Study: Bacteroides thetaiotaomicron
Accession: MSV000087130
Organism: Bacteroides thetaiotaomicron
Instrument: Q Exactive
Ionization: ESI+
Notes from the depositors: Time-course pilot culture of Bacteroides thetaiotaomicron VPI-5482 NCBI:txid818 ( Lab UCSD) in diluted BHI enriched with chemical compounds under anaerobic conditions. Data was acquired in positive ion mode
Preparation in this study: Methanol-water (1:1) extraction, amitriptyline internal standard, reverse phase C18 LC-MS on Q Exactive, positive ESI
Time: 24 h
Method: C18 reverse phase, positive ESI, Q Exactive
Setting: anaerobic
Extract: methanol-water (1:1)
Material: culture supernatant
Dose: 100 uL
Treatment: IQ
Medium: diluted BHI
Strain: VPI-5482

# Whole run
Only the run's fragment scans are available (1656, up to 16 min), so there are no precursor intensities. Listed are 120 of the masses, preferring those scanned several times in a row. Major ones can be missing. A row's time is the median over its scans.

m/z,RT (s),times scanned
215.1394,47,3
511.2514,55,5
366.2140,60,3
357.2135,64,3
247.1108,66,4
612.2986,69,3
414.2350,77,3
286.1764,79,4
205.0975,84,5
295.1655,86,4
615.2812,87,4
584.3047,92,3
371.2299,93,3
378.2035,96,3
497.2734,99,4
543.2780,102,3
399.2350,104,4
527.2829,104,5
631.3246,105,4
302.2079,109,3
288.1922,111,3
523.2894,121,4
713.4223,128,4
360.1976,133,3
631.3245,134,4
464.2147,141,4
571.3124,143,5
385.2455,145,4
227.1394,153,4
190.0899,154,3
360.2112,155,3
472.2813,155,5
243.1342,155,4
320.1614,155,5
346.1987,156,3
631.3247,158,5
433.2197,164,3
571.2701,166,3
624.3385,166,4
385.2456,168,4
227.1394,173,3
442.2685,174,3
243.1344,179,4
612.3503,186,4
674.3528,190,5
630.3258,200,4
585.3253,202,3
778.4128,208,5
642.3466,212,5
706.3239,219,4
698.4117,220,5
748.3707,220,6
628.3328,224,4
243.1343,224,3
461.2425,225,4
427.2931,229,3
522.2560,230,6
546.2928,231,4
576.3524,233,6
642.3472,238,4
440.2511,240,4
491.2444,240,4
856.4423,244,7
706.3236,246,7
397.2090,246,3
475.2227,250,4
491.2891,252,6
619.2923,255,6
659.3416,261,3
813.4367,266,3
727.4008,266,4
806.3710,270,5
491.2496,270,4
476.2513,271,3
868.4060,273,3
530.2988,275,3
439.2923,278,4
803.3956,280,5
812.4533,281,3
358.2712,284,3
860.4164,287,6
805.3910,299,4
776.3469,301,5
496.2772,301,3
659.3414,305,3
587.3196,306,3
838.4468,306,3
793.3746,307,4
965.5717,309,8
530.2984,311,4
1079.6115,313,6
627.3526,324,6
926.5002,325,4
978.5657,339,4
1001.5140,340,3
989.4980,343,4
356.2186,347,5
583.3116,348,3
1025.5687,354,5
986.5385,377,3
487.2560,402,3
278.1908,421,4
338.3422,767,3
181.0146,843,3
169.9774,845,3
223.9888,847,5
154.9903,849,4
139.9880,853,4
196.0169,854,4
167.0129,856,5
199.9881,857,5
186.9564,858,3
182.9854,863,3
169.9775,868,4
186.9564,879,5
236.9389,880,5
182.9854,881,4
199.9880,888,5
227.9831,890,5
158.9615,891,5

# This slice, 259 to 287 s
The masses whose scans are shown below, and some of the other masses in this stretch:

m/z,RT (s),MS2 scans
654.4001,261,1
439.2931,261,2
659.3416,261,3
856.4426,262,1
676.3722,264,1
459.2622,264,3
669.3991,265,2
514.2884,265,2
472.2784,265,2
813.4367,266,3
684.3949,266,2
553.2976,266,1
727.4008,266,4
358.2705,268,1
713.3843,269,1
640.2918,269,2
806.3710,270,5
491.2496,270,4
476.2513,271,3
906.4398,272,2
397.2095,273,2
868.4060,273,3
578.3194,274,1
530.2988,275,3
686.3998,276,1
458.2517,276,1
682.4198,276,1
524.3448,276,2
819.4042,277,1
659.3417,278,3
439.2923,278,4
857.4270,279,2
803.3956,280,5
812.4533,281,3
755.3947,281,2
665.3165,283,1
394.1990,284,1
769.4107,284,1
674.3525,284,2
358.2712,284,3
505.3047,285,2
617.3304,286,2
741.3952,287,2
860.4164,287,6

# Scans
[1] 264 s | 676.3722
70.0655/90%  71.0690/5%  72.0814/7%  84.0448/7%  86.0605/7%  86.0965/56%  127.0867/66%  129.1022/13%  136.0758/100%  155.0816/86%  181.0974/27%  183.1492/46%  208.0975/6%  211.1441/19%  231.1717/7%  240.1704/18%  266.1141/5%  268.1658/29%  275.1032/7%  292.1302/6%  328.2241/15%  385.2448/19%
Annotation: Fragments with one fitting formula: 155.0816 C7H11N2O2+, 136.0758 C8H10NO+, 129.1022 C6H13N2O+, 127.0867 C6H11N2O+, 86.0965 C5H12N+, 86.0605 C4H8NO+, 84.0448 C4H6NO+, 72.0814 C4H10N+, 70.0655 C4H8N+. Often a marker: 136.0758 (tyrosine immonium), 86.0965 (leucine or isoleucine immonium), 70.0655 (proline immonium); isomers are possible. Formula candidates: C37H50N5O7+ 0.09.

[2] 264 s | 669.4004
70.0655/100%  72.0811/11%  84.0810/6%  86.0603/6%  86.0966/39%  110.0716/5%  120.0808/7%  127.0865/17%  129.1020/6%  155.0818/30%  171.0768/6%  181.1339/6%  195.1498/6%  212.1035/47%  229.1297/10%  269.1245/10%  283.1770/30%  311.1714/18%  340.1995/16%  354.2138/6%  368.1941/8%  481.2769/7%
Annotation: Fragments with one fitting formula: 171.0768 C7H11N2O3+, 155.0818 C7H11N2O2+, 129.1020 C6H13N2O+, 127.0865 C6H11N2O+, 120.0808 C8H10N+, 110.0716 C5H8N3+, 86.0966 C5H12N+, 86.0603 C4H8NO+, 84.0810 C5H10N+, 72.0811 C4H10N+, 70.0655 C4H8N+. Often a marker: 86.0966 (leucine or isoleucine immonium), 70.0655 (proline immonium); isomers are possible.

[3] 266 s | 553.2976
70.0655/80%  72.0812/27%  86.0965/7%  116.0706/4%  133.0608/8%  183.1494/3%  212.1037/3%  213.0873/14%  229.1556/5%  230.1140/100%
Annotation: Ion formula C25H41N6O8+; adduct and structure open. A better scan would help confirm this.
Assigned peaks:
  230.1140 C9H16N3O4+
  229.1556 C11H21N2O3+
  213.0873 C9H13N2O4+
  133.0608 C4H9N2O3+
  116.0706 C5H10NO2+
  86.0965 C5H12N+
  72.0812 C4H10N+
  70.0655 C4H8N+

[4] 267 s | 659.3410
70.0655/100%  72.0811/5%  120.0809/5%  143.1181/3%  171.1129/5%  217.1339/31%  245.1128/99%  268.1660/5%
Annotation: [M+H]+ of C32H46N6O9; probably CC(NC(=O)C(N)C(C)C)C(=O)N1CCCC1C(=O)NC(Cc1ccccc1)C(=O)N1CCCC1C(=O)NC(CCC(=O)O)C(=O)O or a near isomer. Likely class: Carboxylic acids and derivatives.
Assigned peaks:
  268.1660 C13H22N3O3+
  245.1128 C10H17N2O5+
  217.1339 C13H17N2O+
  171.1129 C8H15N2O2+
  120.0809 C8H10N+
  72.0811 C4H10N+
  70.0655 C4H8N+

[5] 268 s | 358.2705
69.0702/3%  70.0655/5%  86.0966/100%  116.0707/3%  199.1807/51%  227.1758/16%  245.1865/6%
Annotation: Likely formula C18H35N3O4 ([M+H]+, ion C18H36N3O4+).
Possible structures for C18H35N3O4 [M+H]+ (probability):
  Leu-leu-leu, CC(C)CC(N)C(=O)NC(CC(C)C)C(=O)NC(CC(C)C)C(=O)O, p=15%
  Ile-Ile-Ile, CCC(C)C(N)C(=O)NC(C(=O)NC(C(=O)O)C(C)CC)C(C)CC, p=4%
  none of these, p=81%
Assigned peaks:
  245.1865 C12H25N2O3+
  227.1758 C12H23N2O2+
  199.1807 C11H23N2O+
  86.0966 C5H12N+
  70.0655 C4H8N+

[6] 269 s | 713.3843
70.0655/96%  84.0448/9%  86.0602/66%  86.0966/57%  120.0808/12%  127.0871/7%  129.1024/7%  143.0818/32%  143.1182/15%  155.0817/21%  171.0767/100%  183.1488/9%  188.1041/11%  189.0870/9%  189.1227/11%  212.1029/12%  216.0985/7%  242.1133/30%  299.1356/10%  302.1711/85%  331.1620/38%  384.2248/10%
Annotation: Tentative composition C34H54N6NaO9+. Another ion of the same compound would help confirm this.
Assigned peaks:
  331.1620 C13H23N4O6+
  302.1711 C13H24N3O5+
  299.1356 C12H19N4O5+
  242.1133 C10H16N3O4+
  216.0985 C8H14N3O4+
  212.1029 C9H14N3O3+
  189.1227 C8H17N2O3+
  183.1488 C10H19N2O+
  171.0767 C7H11N2O3+
  155.0817 C7H11N2O2+
  143.1182 C7H15N2O+
  143.0818 C6H11N2O2+
  129.1024 C6H13N2O+
  127.0871 C6H11N2O+
  120.0808 C8H10N+
  86.0966 C5H12N+
  86.0602 C4H8NO+
  84.0448 C4H6NO+
  70.0655 C4H8N+

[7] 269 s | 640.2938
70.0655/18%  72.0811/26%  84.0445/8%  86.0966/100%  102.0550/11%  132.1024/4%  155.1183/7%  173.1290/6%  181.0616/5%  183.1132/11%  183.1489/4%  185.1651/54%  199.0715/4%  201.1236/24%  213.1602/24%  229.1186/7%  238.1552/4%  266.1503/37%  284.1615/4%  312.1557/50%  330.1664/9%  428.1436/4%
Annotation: Likely formula C25H46N5O12P ([M+H]+, ion C25H47N5O12P+).
Assigned peaks:
  428.1436 C14H27N3O10P+
  330.1664 C14H24N3O6+
  312.1557 C14H22N3O5+
  266.1503 C13H20N3O3+
  229.1186 C10H17N2O4+
  213.1602 C11H21N2O2+
  201.1236 C9H17N2O3+
  185.1651 C10H21N2O+
  183.1132 C9H15N2O2+
  181.0616 C8H9N2O3+
  173.1290 C8H17N2O2+
  155.1183 C8H15N2O+
  132.1024 C6H14NO2+
  102.0550 C4H8NO2+
  86.0966 C5H12N+
  84.0445 C4H6NO+
  72.0811 C4H10N+
  70.0655 C4H8N+

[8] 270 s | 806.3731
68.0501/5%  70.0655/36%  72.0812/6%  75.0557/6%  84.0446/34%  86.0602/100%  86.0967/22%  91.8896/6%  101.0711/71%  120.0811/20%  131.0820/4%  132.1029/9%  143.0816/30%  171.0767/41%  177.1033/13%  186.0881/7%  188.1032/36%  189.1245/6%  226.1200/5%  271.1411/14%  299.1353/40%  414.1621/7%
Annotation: Fragments with one fitting formula: 171.0767 C7H11N2O3+, 143.0816 C6H11N2O2+, 120.0811 C8H10N+, 101.0711 C4H9N2O+, 86.0967 C5H12N+, 86.0602 C4H8NO+, 84.0446 C4H6NO+, 75.0557 C2H7N2O+, 72.0812 C4H10N+, 70.0655 C4H8N+. Often a marker: 120.0811 (phenylalanine immonium), 86.0967 (leucine or isoleucine immonium), 84.0446 (glutamate or glutamine fragment); isomers are possible.

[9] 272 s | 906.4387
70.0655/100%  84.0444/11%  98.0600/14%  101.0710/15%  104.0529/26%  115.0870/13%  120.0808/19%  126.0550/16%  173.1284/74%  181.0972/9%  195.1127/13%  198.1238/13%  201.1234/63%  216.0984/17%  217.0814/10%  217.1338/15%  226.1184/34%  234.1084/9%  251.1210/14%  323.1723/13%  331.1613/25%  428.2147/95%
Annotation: Tentative composition C41H64N9O12S+.
Assigned peaks:
  234.1084 C8H16N3O5+
  226.1184 C10H16N3O3+
  217.1338 C13H17N2O+
  217.0814 C8H13N2O5+
  201.1234 C9H17N2O3+
  195.1127 C10H15N2O2+
  173.1284 C8H17N2O2+
  126.0550 C6H8NO2+
  120.0808 C8H10N+
  115.0870 C5H11N2O+
  104.0529 C4H10NS+
  101.0710 C4H9N2O+
  98.0600 C5H8NO+
  84.0444 C4H6NO+
  70.0655 C4H8N+

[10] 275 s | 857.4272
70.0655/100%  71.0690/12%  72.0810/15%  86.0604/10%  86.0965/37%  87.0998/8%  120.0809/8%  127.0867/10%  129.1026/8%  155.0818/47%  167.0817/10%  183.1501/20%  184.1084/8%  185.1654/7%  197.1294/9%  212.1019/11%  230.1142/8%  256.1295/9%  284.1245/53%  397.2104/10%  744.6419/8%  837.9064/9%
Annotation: Fragments with one fitting formula: 167.0817 C8H11N2O2+, 155.0818 C7H11N2O2+, 129.1026 C6H13N2O+, 127.0867 C6H11N2O+, 120.0809 C8H10N+, 86.0965 C5H12N+, 86.0604 C4H8NO+, 72.0810 C4H10N+, 70.0655 C4H8N+. Often a marker: 86.0965 (leucine or isoleucine immonium), 70.0655 (proline immonium); isomers are possible.

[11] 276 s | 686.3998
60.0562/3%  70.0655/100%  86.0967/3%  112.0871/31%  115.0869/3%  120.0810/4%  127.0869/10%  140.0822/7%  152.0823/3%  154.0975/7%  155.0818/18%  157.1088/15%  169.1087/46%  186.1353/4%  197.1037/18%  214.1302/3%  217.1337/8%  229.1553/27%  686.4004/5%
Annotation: Tentatively CCC(C)C(NC(=O)C1CCCN1C(=O)C(Cc1ccccc1)NC(=O)C1CCCN1C(=O)CNC(=O)C(N)CCCNC(=N)N)C(=O)O or a related isomer (C33H51N9O7, [M+H]+).
Assigned peaks:
  686.4004 C33H52N9O7+ (precursor)
  229.1553 C11H21N2O3+
  217.1337 C13H17N2O+
  197.1037 C8H13N4O2+
  169.1087 C7H13N4O+
  157.1088 C6H13N4O+
  155.0818 C7H11N2O2+
  154.0975 C7H12N3O+
  140.0822 C6H10N3O+
  127.0869 C6H11N2O+
  120.0810 C8H10N+
  112.0871 C5H10N3+
  70.0655 C4H8N+

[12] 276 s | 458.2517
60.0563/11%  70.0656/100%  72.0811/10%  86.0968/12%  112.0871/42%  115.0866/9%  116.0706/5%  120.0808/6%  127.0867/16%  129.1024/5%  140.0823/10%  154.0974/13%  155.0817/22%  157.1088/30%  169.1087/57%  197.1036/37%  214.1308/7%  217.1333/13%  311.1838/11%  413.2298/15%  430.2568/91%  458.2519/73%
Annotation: Tentative composition C22H32N7O4+.
Possible structures for C22H31N7O4 [M+H]+ (probability):
  N=C(N)NCCCC1NC(=O)CNC(=O)C2CCCN2C(=O)C(Cc2ccccc2)NC1=O (in silico), p=8%
  N=C(N)NCCCC1NC(=O)C(Cc2ccccc2)NC(=O)C2CCCN2C(=O)CNC1=O (in silico), p=4%
  none of these, p=88%
Assigned peaks:
  458.2519 C22H32N7O4+ (precursor)
  430.2568 C21H32N7O3+ loss of CO
  413.2298 C21H29N6O3+ loss of CH3NO
  311.1838 C13H23N6O3+
  217.1333 C13H17N2O+
  214.1308 C8H16N5O2+
  197.1036 C8H13N4O2+
  169.1087 C7H13N4O+
  157.1088 C6H13N4O+
  155.0817 C7H11N2O2+
  154.0974 C7H12N3O+
  140.0823 C6H10N3O+
  129.1024 C6H13N2O+
  127.0867 C6H11N2O+
  120.0808 C8H10N+
  116.0706 C5H10NO2+
  115.0866 C5H11N2O+
  112.0871 C5H10N3+
  86.0968 C5H12N+
  72.0811 C4H10N+
  70.0656 C4H8N+

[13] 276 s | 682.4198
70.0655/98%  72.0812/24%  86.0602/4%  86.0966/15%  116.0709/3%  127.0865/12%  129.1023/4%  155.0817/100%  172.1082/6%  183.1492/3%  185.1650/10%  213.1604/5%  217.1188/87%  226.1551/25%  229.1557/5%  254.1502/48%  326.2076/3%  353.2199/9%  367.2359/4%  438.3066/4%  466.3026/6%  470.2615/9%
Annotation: Fragments with one fitting formula: 172.1082 C7H14N3O2+, 155.0817 C7H11N2O2+, 127.0865 C6H11N2O+, 86.0966 C5H12N+, 72.0812 C4H10N+, 70.0655 C4H8N+. Often a marker: 70.0655 (proline immonium); isomers are possible.

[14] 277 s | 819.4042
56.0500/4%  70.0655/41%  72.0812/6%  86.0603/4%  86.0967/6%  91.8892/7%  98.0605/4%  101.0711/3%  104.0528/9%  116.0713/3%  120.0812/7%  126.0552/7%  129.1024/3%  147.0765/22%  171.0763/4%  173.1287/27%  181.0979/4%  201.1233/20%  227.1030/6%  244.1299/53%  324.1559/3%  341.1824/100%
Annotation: Tentative composition C38H59N8O10S+.
Assigned peaks:
  201.1233 C9H17N2O3+
  173.1287 C8H17N2O2+
  147.0765 C5H11N2O3+
  126.0552 C6H8NO2+
  120.0812 C8H10N+
  104.0528 C4H10NS+
  86.0967 C5H12N+
  86.0603 C4H8NO+
  72.0812 C4H10N+
  70.0655 C4H8N+

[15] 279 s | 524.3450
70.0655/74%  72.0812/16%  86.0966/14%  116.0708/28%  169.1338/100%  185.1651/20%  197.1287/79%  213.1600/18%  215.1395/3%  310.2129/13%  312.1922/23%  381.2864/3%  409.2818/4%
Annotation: Tentatively CC(C)CC(NC(=O)C(N)C(C)C)C(=O)N1CCCC1C(=O)NC(C(=O)N1CCCC1C(=O)O)C(C)C or a related isomer (C26H45N5O6, [M+H]+). Likely class: Polypeptides.
Assigned peaks:
  409.2818 C21H37N4O4+
  312.1922 C15H26N3O4+
  310.2129 C16H28N3O3+
  213.1600 C11H21N2O2+
  197.1287 C10H17N2O2+
  185.1651 C10H21N2O+
  169.1338 C9H17N2O+
  116.0708 C5H10NO2+
  86.0966 C5H12N+
  72.0812 C4H10N+
  70.0655 C4H8N+

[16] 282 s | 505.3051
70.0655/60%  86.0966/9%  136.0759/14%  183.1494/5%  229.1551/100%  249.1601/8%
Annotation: Tentatively CCC(C)C(NC(=O)C1CCCN1C(=O)C(NC(=O)C(N)Cc1ccc(O)cc1)C(C)CC)C(=O)O or a related isomer (C26H40N4O6, [M+H]+).
Assigned peaks:
  249.1601 C14H21N2O2+
  229.1551 C11H21N2O3+
  183.1494 C10H19N2O+
  136.0759 C8H10NO+
  86.0966 C5H12N+
  70.0655 C4H8N+

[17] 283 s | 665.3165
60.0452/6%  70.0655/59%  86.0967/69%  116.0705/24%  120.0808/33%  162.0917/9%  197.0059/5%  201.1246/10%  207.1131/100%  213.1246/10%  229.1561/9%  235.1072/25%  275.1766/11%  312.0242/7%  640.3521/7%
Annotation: Likely formula C30H44N6O11 ([M+H]+, ion C30H45N6O11+).
Assigned peaks:
  275.1766 C16H23N2O2+
  235.1072 C12H15N2O3+
  213.1246 C10H17N2O3+
  207.1131 C11H15N2O2+
  201.1246 C9H17N2O3+
  162.0917 C10H12NO+
  120.0808 C8H10N+
  116.0705 C5H10NO2+
  86.0967 C5H12N+
  70.0655 C4H8N+
  60.0452 C2H6NO+

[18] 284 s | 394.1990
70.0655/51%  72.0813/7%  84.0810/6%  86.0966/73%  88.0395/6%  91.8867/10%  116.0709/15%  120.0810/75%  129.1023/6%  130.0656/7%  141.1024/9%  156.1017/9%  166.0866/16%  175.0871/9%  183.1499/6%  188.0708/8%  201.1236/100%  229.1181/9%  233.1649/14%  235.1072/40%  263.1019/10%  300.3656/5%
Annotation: Likely formula C19H27N3O6 ([M+H]+, ion C19H28N3O6+).
Possible structures for C19H27N3O6 [M+H]+ (probability):
  Asp-Phe-Ile, CCC(C)C(NC(=O)C(Cc1ccccc1)NC(=O)C(N)CC(=O)O)C(=O)O, p=17%
  Asp-Ile-Phe, CCC(C)C(NC(=O)C(N)CC(=O)O)C(=O)NC(Cc1ccccc1)C(=O)O, p=4%
  none of these, p=79%
Assigned peaks:
  235.1072 C12H15N2O3+
  233.1649 C14H21N2O+
  229.1181 C10H17N2O4+
  201.1236 C9H17N2O3+
  188.0708 C11H10NO2+
  183.1499 C10H19N2O+
  175.0871 C10H11N2O+
  166.0866 C9H12NO2+
  156.1017 C8H14NO2+
  141.1024 C7H13N2O+
  130.0656 C9H8N+
  129.1023 C6H13N2O+
  120.0810 C8H10N+
  116.0709 C5H10NO2+
  88.0395 C3H6NO2+
  86.0966 C5H12N+
  84.0810 C5H10N+
  72.0813 C4H10N+
  70.0655 C4H8N+

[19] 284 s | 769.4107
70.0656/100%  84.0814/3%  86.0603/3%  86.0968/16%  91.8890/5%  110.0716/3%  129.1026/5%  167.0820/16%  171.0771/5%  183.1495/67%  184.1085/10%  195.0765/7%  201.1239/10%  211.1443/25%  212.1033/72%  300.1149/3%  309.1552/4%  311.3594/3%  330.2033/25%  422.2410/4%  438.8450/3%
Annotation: Likely formula C34H56N8O12 ([M+H]+, ion C34H57N8O12+).
Assigned peaks:
  212.1033 C9H14N3O3+
  211.1443 C11H19N2O2+
  201.1239 C9H17N2O3+
  195.0765 C9H11N2O3+
  184.1085 C8H14N3O2+
  183.1495 C10H19N2O+
  171.0771 C7H11N2O3+
  167.0820 C8H11N2O2+
  129.1026 C6H13N2O+
  86.0968 C5H12N+
  70.0656 C4H8N+

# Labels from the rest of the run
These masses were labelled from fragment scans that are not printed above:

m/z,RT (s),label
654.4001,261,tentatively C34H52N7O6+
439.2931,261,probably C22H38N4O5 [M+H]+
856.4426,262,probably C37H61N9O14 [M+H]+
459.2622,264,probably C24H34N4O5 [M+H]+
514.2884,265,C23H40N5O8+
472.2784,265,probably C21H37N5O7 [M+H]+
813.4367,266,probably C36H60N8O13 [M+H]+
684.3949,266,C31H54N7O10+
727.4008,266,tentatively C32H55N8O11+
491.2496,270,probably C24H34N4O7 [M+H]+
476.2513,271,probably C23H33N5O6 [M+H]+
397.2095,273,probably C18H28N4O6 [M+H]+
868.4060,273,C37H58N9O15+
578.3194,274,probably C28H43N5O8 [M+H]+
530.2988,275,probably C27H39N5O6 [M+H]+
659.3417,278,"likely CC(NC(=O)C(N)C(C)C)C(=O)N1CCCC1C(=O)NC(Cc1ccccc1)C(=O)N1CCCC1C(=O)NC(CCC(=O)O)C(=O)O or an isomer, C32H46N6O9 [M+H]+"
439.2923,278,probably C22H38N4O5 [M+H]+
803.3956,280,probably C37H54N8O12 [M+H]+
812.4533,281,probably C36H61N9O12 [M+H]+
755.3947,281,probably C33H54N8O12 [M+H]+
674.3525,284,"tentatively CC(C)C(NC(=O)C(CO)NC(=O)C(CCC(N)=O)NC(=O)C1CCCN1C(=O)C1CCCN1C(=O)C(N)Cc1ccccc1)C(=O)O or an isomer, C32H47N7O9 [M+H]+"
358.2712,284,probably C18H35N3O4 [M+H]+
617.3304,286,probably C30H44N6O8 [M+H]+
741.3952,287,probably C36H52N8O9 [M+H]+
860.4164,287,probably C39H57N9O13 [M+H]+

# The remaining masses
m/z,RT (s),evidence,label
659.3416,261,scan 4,"likely CC(NC(=O)C(N)C(C)C)C(=O)N1CCCC1C(=O)NC(Cc1ccccc1)C(=O)N1CCCC1C(=O)NC(CCC(=O)O)C(=O)O or an isomer, C32H46N6O9 [M+H]+"
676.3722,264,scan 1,not assigned
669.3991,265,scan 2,not assigned
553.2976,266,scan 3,probably C25H41N6O8+
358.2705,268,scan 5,probably C18H35N3O4 [M+H]+
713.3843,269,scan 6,tentatively C34H54N6NaO9+
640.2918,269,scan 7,probably C25H46N5O12P [M+H]+
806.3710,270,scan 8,not assigned
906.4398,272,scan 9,tentatively C41H64N9O12S+
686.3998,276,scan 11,"tentatively CCC(C)C(NC(=O)C1CCCN1C(=O)C(Cc1ccccc1)NC(=O)C1CCCN1C(=O)CNC(=O)C(N)CCCNC(=N)N)C(=O)O or an isomer, C33H51N9O7 [M+H]+"
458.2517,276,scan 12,tentatively C22H32N7O4+
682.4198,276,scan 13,not assigned
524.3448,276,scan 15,"tentatively CC(C)CC(NC(=O)C(N)C(C)C)C(=O)N1CCCC1C(=O)NC(C(=O)N1CCCC1C(=O)O)C(C)C or an isomer, C26H45N5O6 [M+H]+"
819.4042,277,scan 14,tentatively C38H59N8O10S+
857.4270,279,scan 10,not assigned
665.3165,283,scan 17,probably C30H44N6O11 [M+H]+
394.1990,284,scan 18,probably C19H27N3O6 [M+H]+
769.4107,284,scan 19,probably C34H56N8O12 [M+H]+
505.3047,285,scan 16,"tentatively CCC(C)C(NC(=O)C1CCCN1C(=O)C(NC(=O)C(N)Cc1ccc(O)cc1)C(C)CC)C(=O)O or an isomer, C26H40N4O6 [M+H]+"